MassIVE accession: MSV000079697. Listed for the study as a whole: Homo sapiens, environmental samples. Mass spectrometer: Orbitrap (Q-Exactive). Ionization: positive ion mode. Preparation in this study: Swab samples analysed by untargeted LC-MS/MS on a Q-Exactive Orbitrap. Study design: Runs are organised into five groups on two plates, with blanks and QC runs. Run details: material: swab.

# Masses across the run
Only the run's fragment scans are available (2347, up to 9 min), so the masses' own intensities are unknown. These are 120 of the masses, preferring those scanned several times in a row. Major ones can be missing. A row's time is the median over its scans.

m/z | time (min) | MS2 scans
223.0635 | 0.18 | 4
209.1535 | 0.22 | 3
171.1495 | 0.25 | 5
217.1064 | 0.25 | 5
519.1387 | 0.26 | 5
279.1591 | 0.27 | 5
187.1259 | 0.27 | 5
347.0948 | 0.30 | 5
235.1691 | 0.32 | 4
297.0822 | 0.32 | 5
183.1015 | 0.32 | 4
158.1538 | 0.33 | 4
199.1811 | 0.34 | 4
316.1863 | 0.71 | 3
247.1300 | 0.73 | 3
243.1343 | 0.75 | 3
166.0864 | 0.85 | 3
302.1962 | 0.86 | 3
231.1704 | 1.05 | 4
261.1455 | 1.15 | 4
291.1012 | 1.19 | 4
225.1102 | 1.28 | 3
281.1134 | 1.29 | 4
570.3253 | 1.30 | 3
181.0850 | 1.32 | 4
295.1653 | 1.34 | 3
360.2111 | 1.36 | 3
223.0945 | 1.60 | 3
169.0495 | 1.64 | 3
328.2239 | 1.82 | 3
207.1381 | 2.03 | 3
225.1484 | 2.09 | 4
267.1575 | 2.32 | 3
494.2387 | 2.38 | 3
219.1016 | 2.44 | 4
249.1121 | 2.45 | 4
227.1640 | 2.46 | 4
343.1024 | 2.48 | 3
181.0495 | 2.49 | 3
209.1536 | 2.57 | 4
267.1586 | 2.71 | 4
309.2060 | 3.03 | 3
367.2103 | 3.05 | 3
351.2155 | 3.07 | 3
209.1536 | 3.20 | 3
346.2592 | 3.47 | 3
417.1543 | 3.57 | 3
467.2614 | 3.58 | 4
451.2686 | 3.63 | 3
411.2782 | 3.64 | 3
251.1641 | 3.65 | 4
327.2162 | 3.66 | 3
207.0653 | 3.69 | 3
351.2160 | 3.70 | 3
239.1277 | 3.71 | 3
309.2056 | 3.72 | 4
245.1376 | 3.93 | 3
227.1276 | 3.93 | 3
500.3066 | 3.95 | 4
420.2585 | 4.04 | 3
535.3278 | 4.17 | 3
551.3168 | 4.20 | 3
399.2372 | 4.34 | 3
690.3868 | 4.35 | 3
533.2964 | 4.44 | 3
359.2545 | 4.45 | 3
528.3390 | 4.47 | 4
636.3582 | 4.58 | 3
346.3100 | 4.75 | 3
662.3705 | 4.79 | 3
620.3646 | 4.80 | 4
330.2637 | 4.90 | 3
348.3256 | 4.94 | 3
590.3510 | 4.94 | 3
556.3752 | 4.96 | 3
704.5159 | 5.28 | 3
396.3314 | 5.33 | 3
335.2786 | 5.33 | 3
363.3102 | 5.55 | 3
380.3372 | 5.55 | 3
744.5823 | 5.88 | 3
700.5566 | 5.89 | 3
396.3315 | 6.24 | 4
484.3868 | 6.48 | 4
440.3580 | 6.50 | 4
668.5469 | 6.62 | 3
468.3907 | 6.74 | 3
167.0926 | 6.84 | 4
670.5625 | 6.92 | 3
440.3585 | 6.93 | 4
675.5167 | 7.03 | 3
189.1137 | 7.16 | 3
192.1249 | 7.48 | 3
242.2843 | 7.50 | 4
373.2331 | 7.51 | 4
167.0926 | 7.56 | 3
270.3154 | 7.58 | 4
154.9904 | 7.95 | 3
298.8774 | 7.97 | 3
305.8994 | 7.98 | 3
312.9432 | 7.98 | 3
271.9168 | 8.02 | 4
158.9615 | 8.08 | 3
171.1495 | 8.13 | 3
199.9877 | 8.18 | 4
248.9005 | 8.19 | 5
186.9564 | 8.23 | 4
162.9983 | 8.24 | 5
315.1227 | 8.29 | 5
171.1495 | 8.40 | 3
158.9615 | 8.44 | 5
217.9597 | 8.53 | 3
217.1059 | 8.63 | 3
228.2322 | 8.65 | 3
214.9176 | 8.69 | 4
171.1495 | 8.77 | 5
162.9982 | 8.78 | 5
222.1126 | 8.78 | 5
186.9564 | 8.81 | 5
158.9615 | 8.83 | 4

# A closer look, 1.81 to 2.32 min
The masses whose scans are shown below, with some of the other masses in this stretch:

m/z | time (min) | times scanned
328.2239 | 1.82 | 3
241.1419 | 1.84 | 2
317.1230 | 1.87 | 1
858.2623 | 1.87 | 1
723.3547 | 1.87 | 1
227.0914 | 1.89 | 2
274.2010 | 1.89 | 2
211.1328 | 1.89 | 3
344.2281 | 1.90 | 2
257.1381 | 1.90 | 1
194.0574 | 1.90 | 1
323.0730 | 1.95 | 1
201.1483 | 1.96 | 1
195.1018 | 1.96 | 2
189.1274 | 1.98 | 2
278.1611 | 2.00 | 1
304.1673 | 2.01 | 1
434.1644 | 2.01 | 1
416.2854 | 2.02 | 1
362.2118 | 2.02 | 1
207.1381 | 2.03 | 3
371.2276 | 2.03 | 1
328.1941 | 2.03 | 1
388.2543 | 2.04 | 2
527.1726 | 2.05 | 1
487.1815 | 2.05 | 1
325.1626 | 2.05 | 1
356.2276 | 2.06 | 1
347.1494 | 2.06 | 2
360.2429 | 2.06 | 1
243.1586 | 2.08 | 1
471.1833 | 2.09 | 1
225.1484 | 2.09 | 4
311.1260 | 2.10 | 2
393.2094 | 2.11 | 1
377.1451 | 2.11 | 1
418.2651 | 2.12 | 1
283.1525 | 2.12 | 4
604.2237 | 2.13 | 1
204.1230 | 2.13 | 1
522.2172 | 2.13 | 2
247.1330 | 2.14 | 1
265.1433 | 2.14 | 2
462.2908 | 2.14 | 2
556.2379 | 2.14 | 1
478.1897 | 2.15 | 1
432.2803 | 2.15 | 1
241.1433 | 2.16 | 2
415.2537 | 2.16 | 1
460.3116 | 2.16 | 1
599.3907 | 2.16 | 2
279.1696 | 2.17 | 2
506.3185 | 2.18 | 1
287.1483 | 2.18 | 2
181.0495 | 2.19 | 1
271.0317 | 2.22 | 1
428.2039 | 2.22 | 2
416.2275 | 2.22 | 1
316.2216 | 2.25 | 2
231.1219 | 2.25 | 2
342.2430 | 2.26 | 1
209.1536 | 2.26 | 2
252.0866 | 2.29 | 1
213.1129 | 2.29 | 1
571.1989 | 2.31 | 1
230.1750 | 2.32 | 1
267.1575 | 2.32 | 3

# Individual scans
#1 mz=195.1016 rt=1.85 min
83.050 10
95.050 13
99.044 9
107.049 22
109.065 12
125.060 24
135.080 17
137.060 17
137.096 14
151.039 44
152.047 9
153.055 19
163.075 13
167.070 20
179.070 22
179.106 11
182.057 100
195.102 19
Composition C11H15O3+; not identified further. (p = 1.00).
Peak formulas, by exact mass: 83.050 C5H7O+ | 95.050 C6H7O+ | 99.044 C5H7O2+ (C6H8O lost) | 107.049 C7H7O+ (C4H8O2 lost) | 109.065 C7H9O+ (C4H6O2 lost) | 125.060 C7H9O2+ (C4H6O lost) | 135.080 C9H11O+ (C2H4O2 lost) | 137.060 C8H9O2+ (C3H6O lost) | 137.096 C9H13O+ (C2H2O2 lost) | 151.039 C8H7O3+ (C3H8 lost) | 153.055 C8H9O3+ (C3H6 lost) | 163.075 C10H11O2+ (CH4O lost) | 167.070 C9H11O3+ (C2H4 lost) | 179.070 C10H11O3+ (CH4 lost) | 195.102 C11H15O3+ (precursor)

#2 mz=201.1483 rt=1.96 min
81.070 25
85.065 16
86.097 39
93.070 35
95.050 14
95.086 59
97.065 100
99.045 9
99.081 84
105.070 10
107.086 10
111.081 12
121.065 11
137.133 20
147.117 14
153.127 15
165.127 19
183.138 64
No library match. Formula: undetermined. Mass differences fit H2O to 183.138, 2 H2O to 165.127, 3 H2O to 147.117, CH2O2 + H2O to 137.133. Low-mass fragments fit 153.127 C10H17O+, 137.133 C10H17+, 111.081 C7H11O+, 99.081 C6H11O+, 99.045 C5H7O2+, 97.065 C6H9O+, 95.086 C7H11+, 85.065 C5H9O+, 81.070 C6H9+.

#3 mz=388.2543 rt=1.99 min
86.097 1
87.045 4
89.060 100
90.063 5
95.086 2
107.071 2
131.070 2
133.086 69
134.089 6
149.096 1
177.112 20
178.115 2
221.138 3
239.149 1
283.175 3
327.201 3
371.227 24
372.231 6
[M+NH4]+ of C16H34O9, probably Octaethylene glycol, OCCOCCOCCOCCOCCOCCOCCOCCO. (p = 0.90).
Candidates for C16H34O9 [M+NH4]+, with the chance of each: Octaethylene glycol, OCCOCCOCCOCCOCCOCCOCCOCCO: 0.90 | none of these: 0.10
Peak formulas, by exact mass: 87.045 C4H7O2+ | 89.060 C4H9O2+ (piece *CCOCCO) | 133.086 C6H13O3+ (piece *CCOCCOCCO) | 177.112 C8H17O4+ (piece *CCOCCOCCOCCO) | 371.227 C16H35O9+ (NH3 lost)

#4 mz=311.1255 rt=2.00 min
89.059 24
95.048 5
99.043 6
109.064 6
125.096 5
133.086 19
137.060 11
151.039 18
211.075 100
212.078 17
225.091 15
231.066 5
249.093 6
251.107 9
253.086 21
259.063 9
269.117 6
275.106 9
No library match. Formula: undetermined. Low-mass fragments fit 133.086 C6H13O3+, 125.096 C8H13O+.

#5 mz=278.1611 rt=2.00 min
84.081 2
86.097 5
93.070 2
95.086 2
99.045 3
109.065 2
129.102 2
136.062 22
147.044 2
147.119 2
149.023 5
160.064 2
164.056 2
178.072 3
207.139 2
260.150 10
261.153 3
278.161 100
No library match. Ranked ion formulas (unconfirmed): C13H20N5O2+, score 0.89. If right, neutral C13H19N5O2, [M+H]+. Assuming C13H20N5O2+: assigned ions: 260.150 C13H18N5O+, 178.072 C7H8N5O+, 164.056 C6H6N5O+, 147.044 C9H7O2+, 136.062 C5H6N5+, 129.102 C6H13N2O+, 109.065 C7H9O+, 99.045 C5H7O2+, 95.086 C7H11+, 93.070 C7H9+, 86.097 C5H12N+, 84.081 C5H10N+. Mass differences fit H2O to 260.150.

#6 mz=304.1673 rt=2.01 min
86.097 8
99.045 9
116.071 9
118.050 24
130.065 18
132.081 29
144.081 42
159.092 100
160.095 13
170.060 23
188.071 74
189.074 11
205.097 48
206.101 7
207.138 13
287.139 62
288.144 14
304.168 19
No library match. Formula: undetermined. Low-mass fragments fit 159.092 C10H11N2+, 144.081 C10H10N+, 132.081 C9H10N+, 130.065 C9H8N+, 118.050 C4H8NO3+, 116.071 C5H10NO2+, 99.045 C5H7O2+, 86.097 C5H12N+.

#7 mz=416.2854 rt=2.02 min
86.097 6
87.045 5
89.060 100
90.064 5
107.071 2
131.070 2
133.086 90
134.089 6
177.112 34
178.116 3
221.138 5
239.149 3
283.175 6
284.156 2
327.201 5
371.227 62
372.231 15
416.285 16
C18H42NO9+; most likely C18H38O9 as [M+NH4]+. No structure assigned. (p = 0.84).
Candidates for C18H38O9 [M+NH4]+, with the chance of each: 3,6,9,12,15,18,21,24-octaoxahexacosan-1-ol, CCOCCOCCOCCOCCOCCOCCOCCOCCO: 0.41 | none of these: 0.59
Peak formulas, by exact mass: 87.045 C4H7O2+ | 89.060 C4H9O2+ | 133.086 C6H13O3+ | 177.112 C8H17O4+ | 221.138 C10H21O5+ | 283.175 C12H27O7+ | 327.201 C14H31O8+ (C4H11NO lost) | 371.227 C16H35O9+ (C2H7N lost) | 416.285 C18H42NO9+ (precursor)

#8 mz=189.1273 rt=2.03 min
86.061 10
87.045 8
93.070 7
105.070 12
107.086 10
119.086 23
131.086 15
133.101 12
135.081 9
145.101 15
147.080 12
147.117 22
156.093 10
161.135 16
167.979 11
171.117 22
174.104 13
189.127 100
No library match. Formula: undetermined. Mass differences fit H2O to 171.117, C2H2O to 147.117, C3H6 to 147.080. Low-mass fragments fit 171.117 C13H15+, 147.117 C11H15+, 145.101 C11H13+, 135.081 C9H11O+, 133.101 C10H13+, 131.086 C10H11+, 119.086 C9H11+, 107.086 C8H11+, 105.070 C8H9+, 93.070 C7H9+.

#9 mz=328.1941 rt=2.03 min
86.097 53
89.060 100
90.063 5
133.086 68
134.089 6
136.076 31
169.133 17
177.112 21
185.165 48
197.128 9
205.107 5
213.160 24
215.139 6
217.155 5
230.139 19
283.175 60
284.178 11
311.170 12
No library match. Formula: undetermined. Low-mass fragments fit 136.076 C8H10NO+, 133.086 C6H13O3+, 89.060 C4H9O2+, 86.097 C5H12N+.

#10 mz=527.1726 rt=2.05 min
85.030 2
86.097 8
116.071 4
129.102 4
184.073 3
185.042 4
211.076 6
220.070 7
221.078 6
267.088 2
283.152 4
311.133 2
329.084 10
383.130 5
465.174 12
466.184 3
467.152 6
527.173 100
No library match. Formula: undetermined. Mass differences fit C2H4O2 to 467.152. Low-mass fragments fit 129.102 C6H13N2O+, 116.071 C5H10NO2+, 86.097 C5H12N+.

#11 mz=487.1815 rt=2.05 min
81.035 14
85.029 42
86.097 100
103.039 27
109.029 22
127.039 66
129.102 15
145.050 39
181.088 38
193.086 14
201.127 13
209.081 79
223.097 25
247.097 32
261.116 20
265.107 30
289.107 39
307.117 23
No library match. Formula: undetermined. Mass differences fit C6H12O6 to 307.117. Low-mass fragments fit 129.102 C6H13N2O+, 127.039 C6H7O3+, 109.029 C6H5O2+, 103.039 C4H7O3+, 86.097 C5H12N+, 85.029 C4H5O2+.

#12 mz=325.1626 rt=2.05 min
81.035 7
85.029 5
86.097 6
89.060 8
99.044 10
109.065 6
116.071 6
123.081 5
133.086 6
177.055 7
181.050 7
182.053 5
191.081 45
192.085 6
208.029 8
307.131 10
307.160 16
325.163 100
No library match. Formula: undetermined. Low-mass fragments fit 133.086 C6H13O3+, 123.081 C8H11O+, 116.071 C5H10NO2+, 109.065 C7H9O+, 99.044 C5H7O2+, 89.060 C4H9O2+, 86.097 C5H12N+, 85.029 C4H5O2+.

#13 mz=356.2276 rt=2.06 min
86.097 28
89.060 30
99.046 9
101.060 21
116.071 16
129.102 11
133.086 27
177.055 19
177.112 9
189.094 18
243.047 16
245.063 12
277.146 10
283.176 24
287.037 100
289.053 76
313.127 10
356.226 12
Tentative composition C15H34NO8+. This scan alone may not settle the call. Some main peaks are unassigned, so the spectrum may be mixed.

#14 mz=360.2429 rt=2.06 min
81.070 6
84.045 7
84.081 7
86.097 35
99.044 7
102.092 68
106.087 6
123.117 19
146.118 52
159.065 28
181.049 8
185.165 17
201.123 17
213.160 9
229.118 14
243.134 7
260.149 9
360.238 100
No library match. Formula: undetermined. Low-mass fragments fit 146.118 C7H16NO2+, 123.117 C9H15+, 106.087 C4H12NO2+, 102.092 C5H12NO+, 99.044 C5H7O2+, 86.097 C5H12N+, 84.081 C5H10N+, 84.045 C4H6NO+, 81.070 C6H9+.

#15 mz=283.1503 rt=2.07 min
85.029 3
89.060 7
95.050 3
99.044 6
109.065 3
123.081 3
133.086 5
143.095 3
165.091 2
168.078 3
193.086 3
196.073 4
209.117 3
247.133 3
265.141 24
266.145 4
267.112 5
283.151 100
Tentative composition C13H24NaO5+. This scan alone may not settle the call. (p = 0.77).
Peak formulas, by exact mass: 85.029 C4H5O2+ | 89.060 C4H9O2+ | 95.050 C6H7O+ | 99.044 C5H7O2+ | 109.065 C7H9O+ | 123.081 C8H11O+ | 133.086 C6H13O3+ | 165.091 C10H13O2+ | 209.117 C12H17O3+ | 265.141 C13H22NaO4+ (H2O lost) | 283.151 C13H24NaO5+ (precursor)

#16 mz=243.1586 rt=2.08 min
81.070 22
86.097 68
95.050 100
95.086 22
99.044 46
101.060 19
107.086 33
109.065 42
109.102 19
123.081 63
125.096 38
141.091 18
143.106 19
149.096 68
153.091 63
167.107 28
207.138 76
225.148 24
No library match. Formula: undetermined. Mass differences fit H2O to 225.148, 2 H2O to 207.138. Low-mass fragments fit 125.096 C8H13O+, 123.081 C8H11O+, 109.102 C8H13+, 109.065 C7H9O+, 107.086 C8H11+, 101.060 C5H9O2+, 99.044 C5H7O2+, 95.086 C7H11+, 95.050 C6H7O+, 86.097 C5H12N+, 81.070 C6H9+.

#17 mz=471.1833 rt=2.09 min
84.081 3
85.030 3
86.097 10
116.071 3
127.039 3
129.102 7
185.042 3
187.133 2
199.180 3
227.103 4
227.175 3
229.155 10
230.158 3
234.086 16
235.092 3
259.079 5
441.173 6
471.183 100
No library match. Ranked ion formulas (unconfirmed): C18H27N6O9+, score 0.14. Mass differences fit CH2O to 441.173. Low-mass fragments fit 129.102 C6H13N2O+, 127.039 C6H7O3+, 116.071 C5H10NO2+, 86.097 C5H12N+, 84.081 C5H10N+.

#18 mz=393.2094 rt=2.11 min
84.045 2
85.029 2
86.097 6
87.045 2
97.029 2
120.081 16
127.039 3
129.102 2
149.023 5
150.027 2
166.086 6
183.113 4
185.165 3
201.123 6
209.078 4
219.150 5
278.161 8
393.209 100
Elutes with scan 3, and the two masses fit one molecule, C16H34O9, as [M+NH4]+ there and [M+Na]+ here. From this scan alone: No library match. Ranked ion formulas (unconfirmed): C14H29N6O7+, score 0.39. Low-mass fragments fit 129.102 C6H13N2O+, 127.039 C6H7O3+, 120.081 C8H10N+, 97.029 C5H5O2+, 87.045 C4H7O2+, 86.097 C5H12N+, 85.029 C4H5O2+, 84.045 C4H6NO+.

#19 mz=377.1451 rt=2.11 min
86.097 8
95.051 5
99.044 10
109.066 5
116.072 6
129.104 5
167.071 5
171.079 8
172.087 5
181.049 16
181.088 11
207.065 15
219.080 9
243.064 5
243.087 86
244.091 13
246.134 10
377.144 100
[M+H]+ of C17H20N4O6, probably Riboflavin, Cc1cc2nc3c(=O)[nH]c(=O)nc-3n(CC(O)C(O)C(O)CO)c2cc1C. (p = 0.75).
Candidates for C17H20N4O6 [M+H]+, with the chance of each: Riboflavin, Cc1cc2nc3c(=O)[nH]c(=O)nc-3n(CC(O)C(O)C(O)CO)c2cc1C: 0.75 | Cc1cc2nc3[nH]c(=O)n(CC(O)C(O)C(O)CO)c(=O)c3nc2cc1C: 0.05 | Cc1cc2nc(-c3nnco3)c(=O)n(CC(O)C(O)C(O)CO)c2cc1C: 0.04 | Cc1cccc2c1nc1c(=O)n(C)c(=O)nc-1n2CC(O)C(O)C(O)CO: 0.04 | none of these: 0.12
Peak formulas, by exact mass: 86.097 C5H12N+ | 99.044 C5H7O2+ | 167.071 C9H11O3+ | 172.087 C10H10N3+ | 181.049 C9H9O4+ | 181.088 C13H11N+• | 207.065 C11H11O4+ | 377.144 C17H21N4O6+ (precursor)

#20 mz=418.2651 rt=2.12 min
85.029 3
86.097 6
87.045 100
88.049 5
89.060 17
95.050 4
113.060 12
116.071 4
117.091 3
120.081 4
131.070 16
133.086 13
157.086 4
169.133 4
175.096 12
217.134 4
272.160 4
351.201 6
Tentatively COC(O)COCCOCCOCCOCCOCCOCCOCCO or a related isomer (C17H36O10, [M+NH4]+). (p = 0.50).
Candidates for C17H36O10 [M+NH4]+, with the chance of each: COC(O)COCCOCCOCCOCCOCCOCCOCCO: 0.17 | none of these: 0.83
Peak formulas, by exact mass: 87.045 C4H7O2+ | 89.060 C4H9O2+ | 95.050 C6H7O+ | 113.060 C6H9O2+ | 131.070 C6H11O3+ | 133.086 C6H13O3+ | 175.096 C8H15O4+ | 351.201 C16H31O8+

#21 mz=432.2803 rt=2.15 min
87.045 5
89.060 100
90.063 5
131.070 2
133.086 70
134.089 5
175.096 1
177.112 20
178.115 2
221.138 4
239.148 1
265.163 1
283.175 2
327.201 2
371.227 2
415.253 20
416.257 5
[M+NH4]+ of C18H38O10, probably Nonaethylene glycol, OCCOCCOCCOCCOCCOCCOCCOCCOCCO. (p = 0.88).
Candidates for C18H38O10 [M+NH4]+, with the chance of each: Nonaethylene glycol, OCCOCCOCCOCCOCCOCCOCCOCCOCCO: 0.88 | none of these: 0.12
Peak formulas, by exact mass: 87.045 C4H7O2+ | 89.060 C4H9O2+ (piece *CCOCCO) | 133.086 C6H13O3+ (piece *CCOCCOCCO) | 177.112 C8H17O4+ (piece *CCOCCOCCOCCO) | 415.253 C18H39O10+ (NH3 lost)

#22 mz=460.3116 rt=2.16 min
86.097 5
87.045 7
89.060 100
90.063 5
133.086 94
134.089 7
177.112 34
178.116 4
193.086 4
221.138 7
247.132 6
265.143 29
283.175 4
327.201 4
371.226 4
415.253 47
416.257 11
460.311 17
Tentatively PEG-10EO, CCOCCOCCOCCOCCOCCOCCOCCOCCOCCO (C20H42O10, [M+NH4]+). (p = 0.53).
Candidates for C20H42O10 [M+NH4]+, with the chance of each: PEG-10EO, CCOCCOCCOCCOCCOCCOCCOCCOCCOCCO: 0.53 | none of these: 0.47
Peak formulas, by exact mass: 87.045 C4H7O2+ | 89.060 C4H9O2+ | 133.086 C6H13O3+ | 177.112 C8H17O4+ | 221.138 C10H21O5+ | 247.132 C15H19O3+ | 283.175 C12H27O7+ | 327.201 C14H31O8+ | 415.253 C18H39O10+ (C2H7N lost) | 460.311 C20H46NO10+ (precursor)

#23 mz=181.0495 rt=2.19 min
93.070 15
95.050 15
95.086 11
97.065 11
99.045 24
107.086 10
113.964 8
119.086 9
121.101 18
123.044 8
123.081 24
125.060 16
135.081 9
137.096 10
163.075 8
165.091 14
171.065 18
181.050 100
Composition C9H9O4+; not identified further.

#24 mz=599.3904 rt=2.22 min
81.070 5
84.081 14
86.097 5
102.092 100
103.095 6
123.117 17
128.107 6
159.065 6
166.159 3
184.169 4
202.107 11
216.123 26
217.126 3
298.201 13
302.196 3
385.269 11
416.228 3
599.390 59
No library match. Ranked ion formulas (unconfirmed): C31H55N2O9+, score 0.46. Low-mass fragments fit 128.107 C7H14NO+, 123.117 C9H15+, 102.092 C5H12NO+, 84.081 C5H10N+, 81.070 C6H9+.

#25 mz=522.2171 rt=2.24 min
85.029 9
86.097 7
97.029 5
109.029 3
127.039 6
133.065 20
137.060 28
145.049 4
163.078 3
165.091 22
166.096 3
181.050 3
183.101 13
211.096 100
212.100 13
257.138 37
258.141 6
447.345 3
C22H36NO13+; most likely C22H32O13 as [M+NH4]+. No structure assigned. (p = 0.79).
Peak formulas, by exact mass: 85.029 C4H5O2+ | 97.029 C5H5O2+ | 127.039 C6H7O3+ | 133.065 C9H9O+ | 137.060 C8H9O2+ | 165.091 C10H13O2+ | 183.101 C10H15O3+ | 211.096 C11H15O4+ | 257.138 C13H21O5+

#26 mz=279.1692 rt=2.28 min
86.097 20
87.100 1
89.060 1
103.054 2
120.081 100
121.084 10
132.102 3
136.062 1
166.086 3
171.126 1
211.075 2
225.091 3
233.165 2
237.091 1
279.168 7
Tentatively H-Phe-Leu-OH, CC(C)CC(NC(=O)C(N)Cc1ccccc1)C(=O)O or a related isomer (C15H22N2O3, [M+H]+). (p = 0.55).
Peak formulas, by exact mass: 86.097 C5H12N+ | 120.081 C8H10N+ | 279.168 C15H23N2O3+ (precursor)

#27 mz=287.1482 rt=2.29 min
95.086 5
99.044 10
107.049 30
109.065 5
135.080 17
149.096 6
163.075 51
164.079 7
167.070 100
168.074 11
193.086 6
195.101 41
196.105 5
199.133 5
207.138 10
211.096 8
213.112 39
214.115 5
C14H23O6+; most likely C14H22O6 as [M+H]+. No structure assigned. (p = 0.86).
Candidates for C14H22O6 [M+H]+, with the chance of each: COc1cc(CCCO)cc(OC)c1OC(CO)CO: 0.14 | none of these: 0.86
Peak formulas, by exact mass: 95.086 C7H11+ | 99.044 C5H7O2+ | 107.049 C7H7O+ | 109.065 C7H9O+ | 135.080 C9H11O+ | 149.096 C10H13O+ | 167.070 C9H11O3+ | 193.086 C11H13O3+ | 195.101 C11H15O3+ (C3H8O3 lost) | 199.133 C11H19O3+ (C3H4O3 lost) | 207.138 C13H19O2+ (CH4O4 lost) | 211.096 C11H15O4+ (C3H8O2 lost) | 213.112 C11H17O4+ (C3H6O2 lost)

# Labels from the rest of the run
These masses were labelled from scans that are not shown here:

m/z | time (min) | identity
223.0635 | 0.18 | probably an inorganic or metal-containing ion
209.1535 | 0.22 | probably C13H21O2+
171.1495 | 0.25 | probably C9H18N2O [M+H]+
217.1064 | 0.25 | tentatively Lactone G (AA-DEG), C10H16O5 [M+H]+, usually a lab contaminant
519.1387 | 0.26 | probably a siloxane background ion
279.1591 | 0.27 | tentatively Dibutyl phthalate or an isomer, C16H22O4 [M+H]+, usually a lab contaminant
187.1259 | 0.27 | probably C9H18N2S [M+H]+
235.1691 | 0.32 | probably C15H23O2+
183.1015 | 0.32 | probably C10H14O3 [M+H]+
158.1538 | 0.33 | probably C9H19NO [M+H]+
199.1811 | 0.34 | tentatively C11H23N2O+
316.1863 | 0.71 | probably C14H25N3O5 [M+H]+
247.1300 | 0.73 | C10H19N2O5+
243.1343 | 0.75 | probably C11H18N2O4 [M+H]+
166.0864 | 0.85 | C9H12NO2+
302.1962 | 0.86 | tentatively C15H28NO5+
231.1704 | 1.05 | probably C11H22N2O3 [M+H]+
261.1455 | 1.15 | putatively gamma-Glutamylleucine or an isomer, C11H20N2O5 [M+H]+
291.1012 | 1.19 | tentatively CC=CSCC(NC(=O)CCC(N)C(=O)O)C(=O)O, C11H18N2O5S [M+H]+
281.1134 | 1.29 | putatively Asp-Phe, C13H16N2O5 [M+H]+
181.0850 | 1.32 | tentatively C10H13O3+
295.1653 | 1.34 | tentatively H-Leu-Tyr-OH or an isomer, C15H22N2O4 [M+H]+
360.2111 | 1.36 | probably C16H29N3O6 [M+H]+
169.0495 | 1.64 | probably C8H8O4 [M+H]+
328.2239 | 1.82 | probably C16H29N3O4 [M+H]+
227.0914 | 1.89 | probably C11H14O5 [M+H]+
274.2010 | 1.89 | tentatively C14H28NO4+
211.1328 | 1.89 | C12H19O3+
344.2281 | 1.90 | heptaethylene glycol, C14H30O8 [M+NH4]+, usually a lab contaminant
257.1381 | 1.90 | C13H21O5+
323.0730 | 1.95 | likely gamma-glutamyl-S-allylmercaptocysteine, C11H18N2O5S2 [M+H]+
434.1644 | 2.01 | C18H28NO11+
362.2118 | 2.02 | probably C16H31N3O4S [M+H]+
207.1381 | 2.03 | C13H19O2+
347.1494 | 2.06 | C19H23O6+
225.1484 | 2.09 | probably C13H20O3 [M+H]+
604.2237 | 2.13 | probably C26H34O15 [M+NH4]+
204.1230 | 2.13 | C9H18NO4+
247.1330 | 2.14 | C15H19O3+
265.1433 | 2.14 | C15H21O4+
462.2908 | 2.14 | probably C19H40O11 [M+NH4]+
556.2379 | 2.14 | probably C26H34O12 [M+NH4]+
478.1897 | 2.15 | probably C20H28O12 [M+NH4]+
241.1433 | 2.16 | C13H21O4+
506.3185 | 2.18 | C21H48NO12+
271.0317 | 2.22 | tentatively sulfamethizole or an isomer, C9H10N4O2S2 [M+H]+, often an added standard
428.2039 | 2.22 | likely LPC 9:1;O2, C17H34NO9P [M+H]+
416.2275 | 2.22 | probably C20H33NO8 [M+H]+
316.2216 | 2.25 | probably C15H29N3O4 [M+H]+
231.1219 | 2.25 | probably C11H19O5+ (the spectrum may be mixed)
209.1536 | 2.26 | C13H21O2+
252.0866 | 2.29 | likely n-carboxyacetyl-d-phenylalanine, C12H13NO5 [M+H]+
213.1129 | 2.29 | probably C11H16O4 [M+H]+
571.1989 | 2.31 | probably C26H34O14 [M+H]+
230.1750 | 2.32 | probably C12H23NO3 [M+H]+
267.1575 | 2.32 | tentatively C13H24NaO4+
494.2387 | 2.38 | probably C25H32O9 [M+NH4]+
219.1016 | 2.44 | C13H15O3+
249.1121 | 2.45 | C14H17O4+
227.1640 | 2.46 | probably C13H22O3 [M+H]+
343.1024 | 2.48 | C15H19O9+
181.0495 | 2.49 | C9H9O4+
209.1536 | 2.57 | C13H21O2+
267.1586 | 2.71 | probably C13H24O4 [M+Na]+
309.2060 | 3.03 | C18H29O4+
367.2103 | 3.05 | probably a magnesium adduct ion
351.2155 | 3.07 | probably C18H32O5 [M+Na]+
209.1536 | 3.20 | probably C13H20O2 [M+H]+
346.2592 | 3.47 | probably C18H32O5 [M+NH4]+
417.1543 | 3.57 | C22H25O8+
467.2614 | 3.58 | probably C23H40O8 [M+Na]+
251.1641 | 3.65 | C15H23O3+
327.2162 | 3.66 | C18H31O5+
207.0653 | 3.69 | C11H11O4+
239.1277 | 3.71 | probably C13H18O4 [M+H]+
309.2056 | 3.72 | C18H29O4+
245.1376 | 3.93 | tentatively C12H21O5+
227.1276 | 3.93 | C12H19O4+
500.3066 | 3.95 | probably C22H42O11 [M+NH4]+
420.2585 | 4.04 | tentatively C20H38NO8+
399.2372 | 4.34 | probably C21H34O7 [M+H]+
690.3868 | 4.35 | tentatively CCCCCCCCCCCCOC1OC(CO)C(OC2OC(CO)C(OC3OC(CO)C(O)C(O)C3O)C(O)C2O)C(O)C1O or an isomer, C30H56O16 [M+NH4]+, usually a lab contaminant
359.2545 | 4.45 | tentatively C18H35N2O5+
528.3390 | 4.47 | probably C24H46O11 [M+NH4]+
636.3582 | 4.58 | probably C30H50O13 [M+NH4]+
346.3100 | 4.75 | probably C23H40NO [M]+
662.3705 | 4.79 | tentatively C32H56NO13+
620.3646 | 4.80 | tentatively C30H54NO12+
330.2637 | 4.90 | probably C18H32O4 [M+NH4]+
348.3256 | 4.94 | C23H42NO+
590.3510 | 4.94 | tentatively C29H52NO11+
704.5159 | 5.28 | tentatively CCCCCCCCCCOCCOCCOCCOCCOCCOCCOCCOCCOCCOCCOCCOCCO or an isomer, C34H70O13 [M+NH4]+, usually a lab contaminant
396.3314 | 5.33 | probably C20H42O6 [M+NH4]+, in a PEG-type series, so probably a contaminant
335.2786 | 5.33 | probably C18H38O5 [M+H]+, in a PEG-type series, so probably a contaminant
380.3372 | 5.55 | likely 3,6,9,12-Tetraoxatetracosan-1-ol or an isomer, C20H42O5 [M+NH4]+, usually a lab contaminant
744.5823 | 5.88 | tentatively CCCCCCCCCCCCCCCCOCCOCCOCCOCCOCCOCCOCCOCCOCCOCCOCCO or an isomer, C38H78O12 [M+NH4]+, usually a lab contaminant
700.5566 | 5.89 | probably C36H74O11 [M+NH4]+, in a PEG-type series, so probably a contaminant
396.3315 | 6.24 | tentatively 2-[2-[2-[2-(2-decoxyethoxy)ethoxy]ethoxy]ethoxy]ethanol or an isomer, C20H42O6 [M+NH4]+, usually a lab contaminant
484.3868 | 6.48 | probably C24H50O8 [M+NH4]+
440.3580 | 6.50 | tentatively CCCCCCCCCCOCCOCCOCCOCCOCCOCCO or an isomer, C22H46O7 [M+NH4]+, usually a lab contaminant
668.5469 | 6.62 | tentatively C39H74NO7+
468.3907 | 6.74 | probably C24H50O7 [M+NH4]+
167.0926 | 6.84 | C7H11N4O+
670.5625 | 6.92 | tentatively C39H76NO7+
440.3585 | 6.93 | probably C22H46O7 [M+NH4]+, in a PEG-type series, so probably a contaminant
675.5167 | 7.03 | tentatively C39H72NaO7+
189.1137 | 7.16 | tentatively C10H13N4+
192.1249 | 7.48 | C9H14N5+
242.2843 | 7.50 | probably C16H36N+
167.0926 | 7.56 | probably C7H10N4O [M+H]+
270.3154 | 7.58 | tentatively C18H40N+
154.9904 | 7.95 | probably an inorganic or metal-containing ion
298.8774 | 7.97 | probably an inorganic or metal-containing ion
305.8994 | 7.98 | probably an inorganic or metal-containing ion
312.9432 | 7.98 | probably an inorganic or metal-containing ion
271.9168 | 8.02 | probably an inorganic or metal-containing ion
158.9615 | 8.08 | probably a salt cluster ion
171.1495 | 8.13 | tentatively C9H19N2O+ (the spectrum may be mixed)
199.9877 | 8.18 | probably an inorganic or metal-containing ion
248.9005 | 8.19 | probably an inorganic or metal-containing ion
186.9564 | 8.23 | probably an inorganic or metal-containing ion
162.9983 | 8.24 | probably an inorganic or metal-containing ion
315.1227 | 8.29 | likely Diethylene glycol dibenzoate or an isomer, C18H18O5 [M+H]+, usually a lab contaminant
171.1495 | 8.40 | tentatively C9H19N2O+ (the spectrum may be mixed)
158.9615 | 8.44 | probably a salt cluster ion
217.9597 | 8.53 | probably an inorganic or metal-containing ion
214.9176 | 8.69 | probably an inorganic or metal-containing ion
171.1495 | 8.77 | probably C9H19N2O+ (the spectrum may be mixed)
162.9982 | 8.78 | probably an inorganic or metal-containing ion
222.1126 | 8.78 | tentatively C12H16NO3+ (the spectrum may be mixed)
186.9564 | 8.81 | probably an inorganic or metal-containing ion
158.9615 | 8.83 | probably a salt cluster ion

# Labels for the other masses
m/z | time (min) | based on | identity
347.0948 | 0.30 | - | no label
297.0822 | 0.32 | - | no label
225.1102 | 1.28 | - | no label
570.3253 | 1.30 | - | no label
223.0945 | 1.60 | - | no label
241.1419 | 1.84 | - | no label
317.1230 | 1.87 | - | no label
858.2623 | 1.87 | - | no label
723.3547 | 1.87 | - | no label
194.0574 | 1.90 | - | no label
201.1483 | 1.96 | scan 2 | no label
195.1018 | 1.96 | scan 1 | C11H15O3+
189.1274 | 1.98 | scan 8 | no label
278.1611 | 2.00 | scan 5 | no label
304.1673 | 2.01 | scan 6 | no label
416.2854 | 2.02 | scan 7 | probably C18H38O9 [M+NH4]+, in a PEG-type series, so probably a contaminant
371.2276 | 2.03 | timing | probably [M+H]+ of the molecule that gives 388.2543 (likely Octaethylene glycol), usually a lab contaminant
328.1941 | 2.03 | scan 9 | no label
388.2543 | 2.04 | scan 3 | likely Octaethylene glycol, C16H34O9 [M+NH4]+, usually a lab contaminant
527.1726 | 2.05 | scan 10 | no label
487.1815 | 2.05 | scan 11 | no label
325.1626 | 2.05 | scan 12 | no label
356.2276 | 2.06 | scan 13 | tentatively C15H34NO8+ (the spectrum may be mixed)
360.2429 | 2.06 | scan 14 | no label
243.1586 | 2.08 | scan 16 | no label
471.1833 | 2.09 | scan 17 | no label
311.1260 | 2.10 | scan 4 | no label
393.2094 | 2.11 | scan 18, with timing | probably [M+Na]+ of the molecule that gives 388.2543 (likely Octaethylene glycol), usually a lab contaminant
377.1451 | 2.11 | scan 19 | likely Riboflavin, C17H20N4O6 [M+H]+
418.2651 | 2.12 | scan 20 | tentatively COC(O)COCCOCCOCCOCCOCCOCCOCCO or an isomer, C17H36O10 [M+NH4]+, usually a lab contaminant
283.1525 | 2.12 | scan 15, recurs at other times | tentatively C13H24NaO5+ (perhaps background, or a peak's tail)
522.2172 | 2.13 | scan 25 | probably C22H32O13 [M+NH4]+
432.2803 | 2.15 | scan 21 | likely Nonaethylene glycol, C18H38O10 [M+NH4]+, usually a lab contaminant
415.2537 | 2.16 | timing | probably [M+H]+ of the molecule that gives 432.2803 (likely Nonaethylene glycol), usually a lab contaminant
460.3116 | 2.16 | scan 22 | tentatively PEG-10EO, C20H42O10 [M+NH4]+, usually a lab contaminant
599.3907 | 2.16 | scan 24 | no label
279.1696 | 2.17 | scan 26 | tentatively H-Phe-Leu-OH or an isomer, C15H22N2O3 [M+H]+
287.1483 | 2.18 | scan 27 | probably C14H22O6 [M+H]+
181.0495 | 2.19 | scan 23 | probably C9H9O4+
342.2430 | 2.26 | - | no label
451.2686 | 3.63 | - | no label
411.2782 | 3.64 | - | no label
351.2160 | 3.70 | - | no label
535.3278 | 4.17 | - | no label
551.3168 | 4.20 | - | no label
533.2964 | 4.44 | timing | probably [M+Na]+ of the molecule that gives 528.3390 (C24H46O11)
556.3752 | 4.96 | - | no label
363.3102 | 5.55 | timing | probably [M+H]+ of the molecule that gives 380.3372 (likely 3,6,9,12-Tetraoxatetracosan-1-ol or an isomer), usually a lab contaminant
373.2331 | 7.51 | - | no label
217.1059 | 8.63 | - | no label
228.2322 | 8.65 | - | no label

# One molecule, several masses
- At 2.04 min, 3 masses probably come from one molecule, likely Octaethylene glycol (C16H34O9), usually a lab contaminant: 388.2543 [M+NH4]+, 371.2276 [M+H]+ and 393.2094 [M+Na]+.
- At 2.15 min, 2 masses probably come from one molecule, likely Nonaethylene glycol (C18H38O10), usually a lab contaminant: 432.2803 [M+NH4]+ and 415.2537 [M+H]+.
- At 4.47 min, 2 masses probably come from one molecule, C24H46O11: 528.3390 [M+NH4]+ and 533.2964 [M+Na]+.
- At 5.55 min, 2 masses probably come from one molecule, likely 3,6,9,12-Tetraoxatetracosan-1-ol or an isomer (C20H42O5), usually a lab contaminant: 380.3372 [M+NH4]+ and 363.3102 [M+H]+.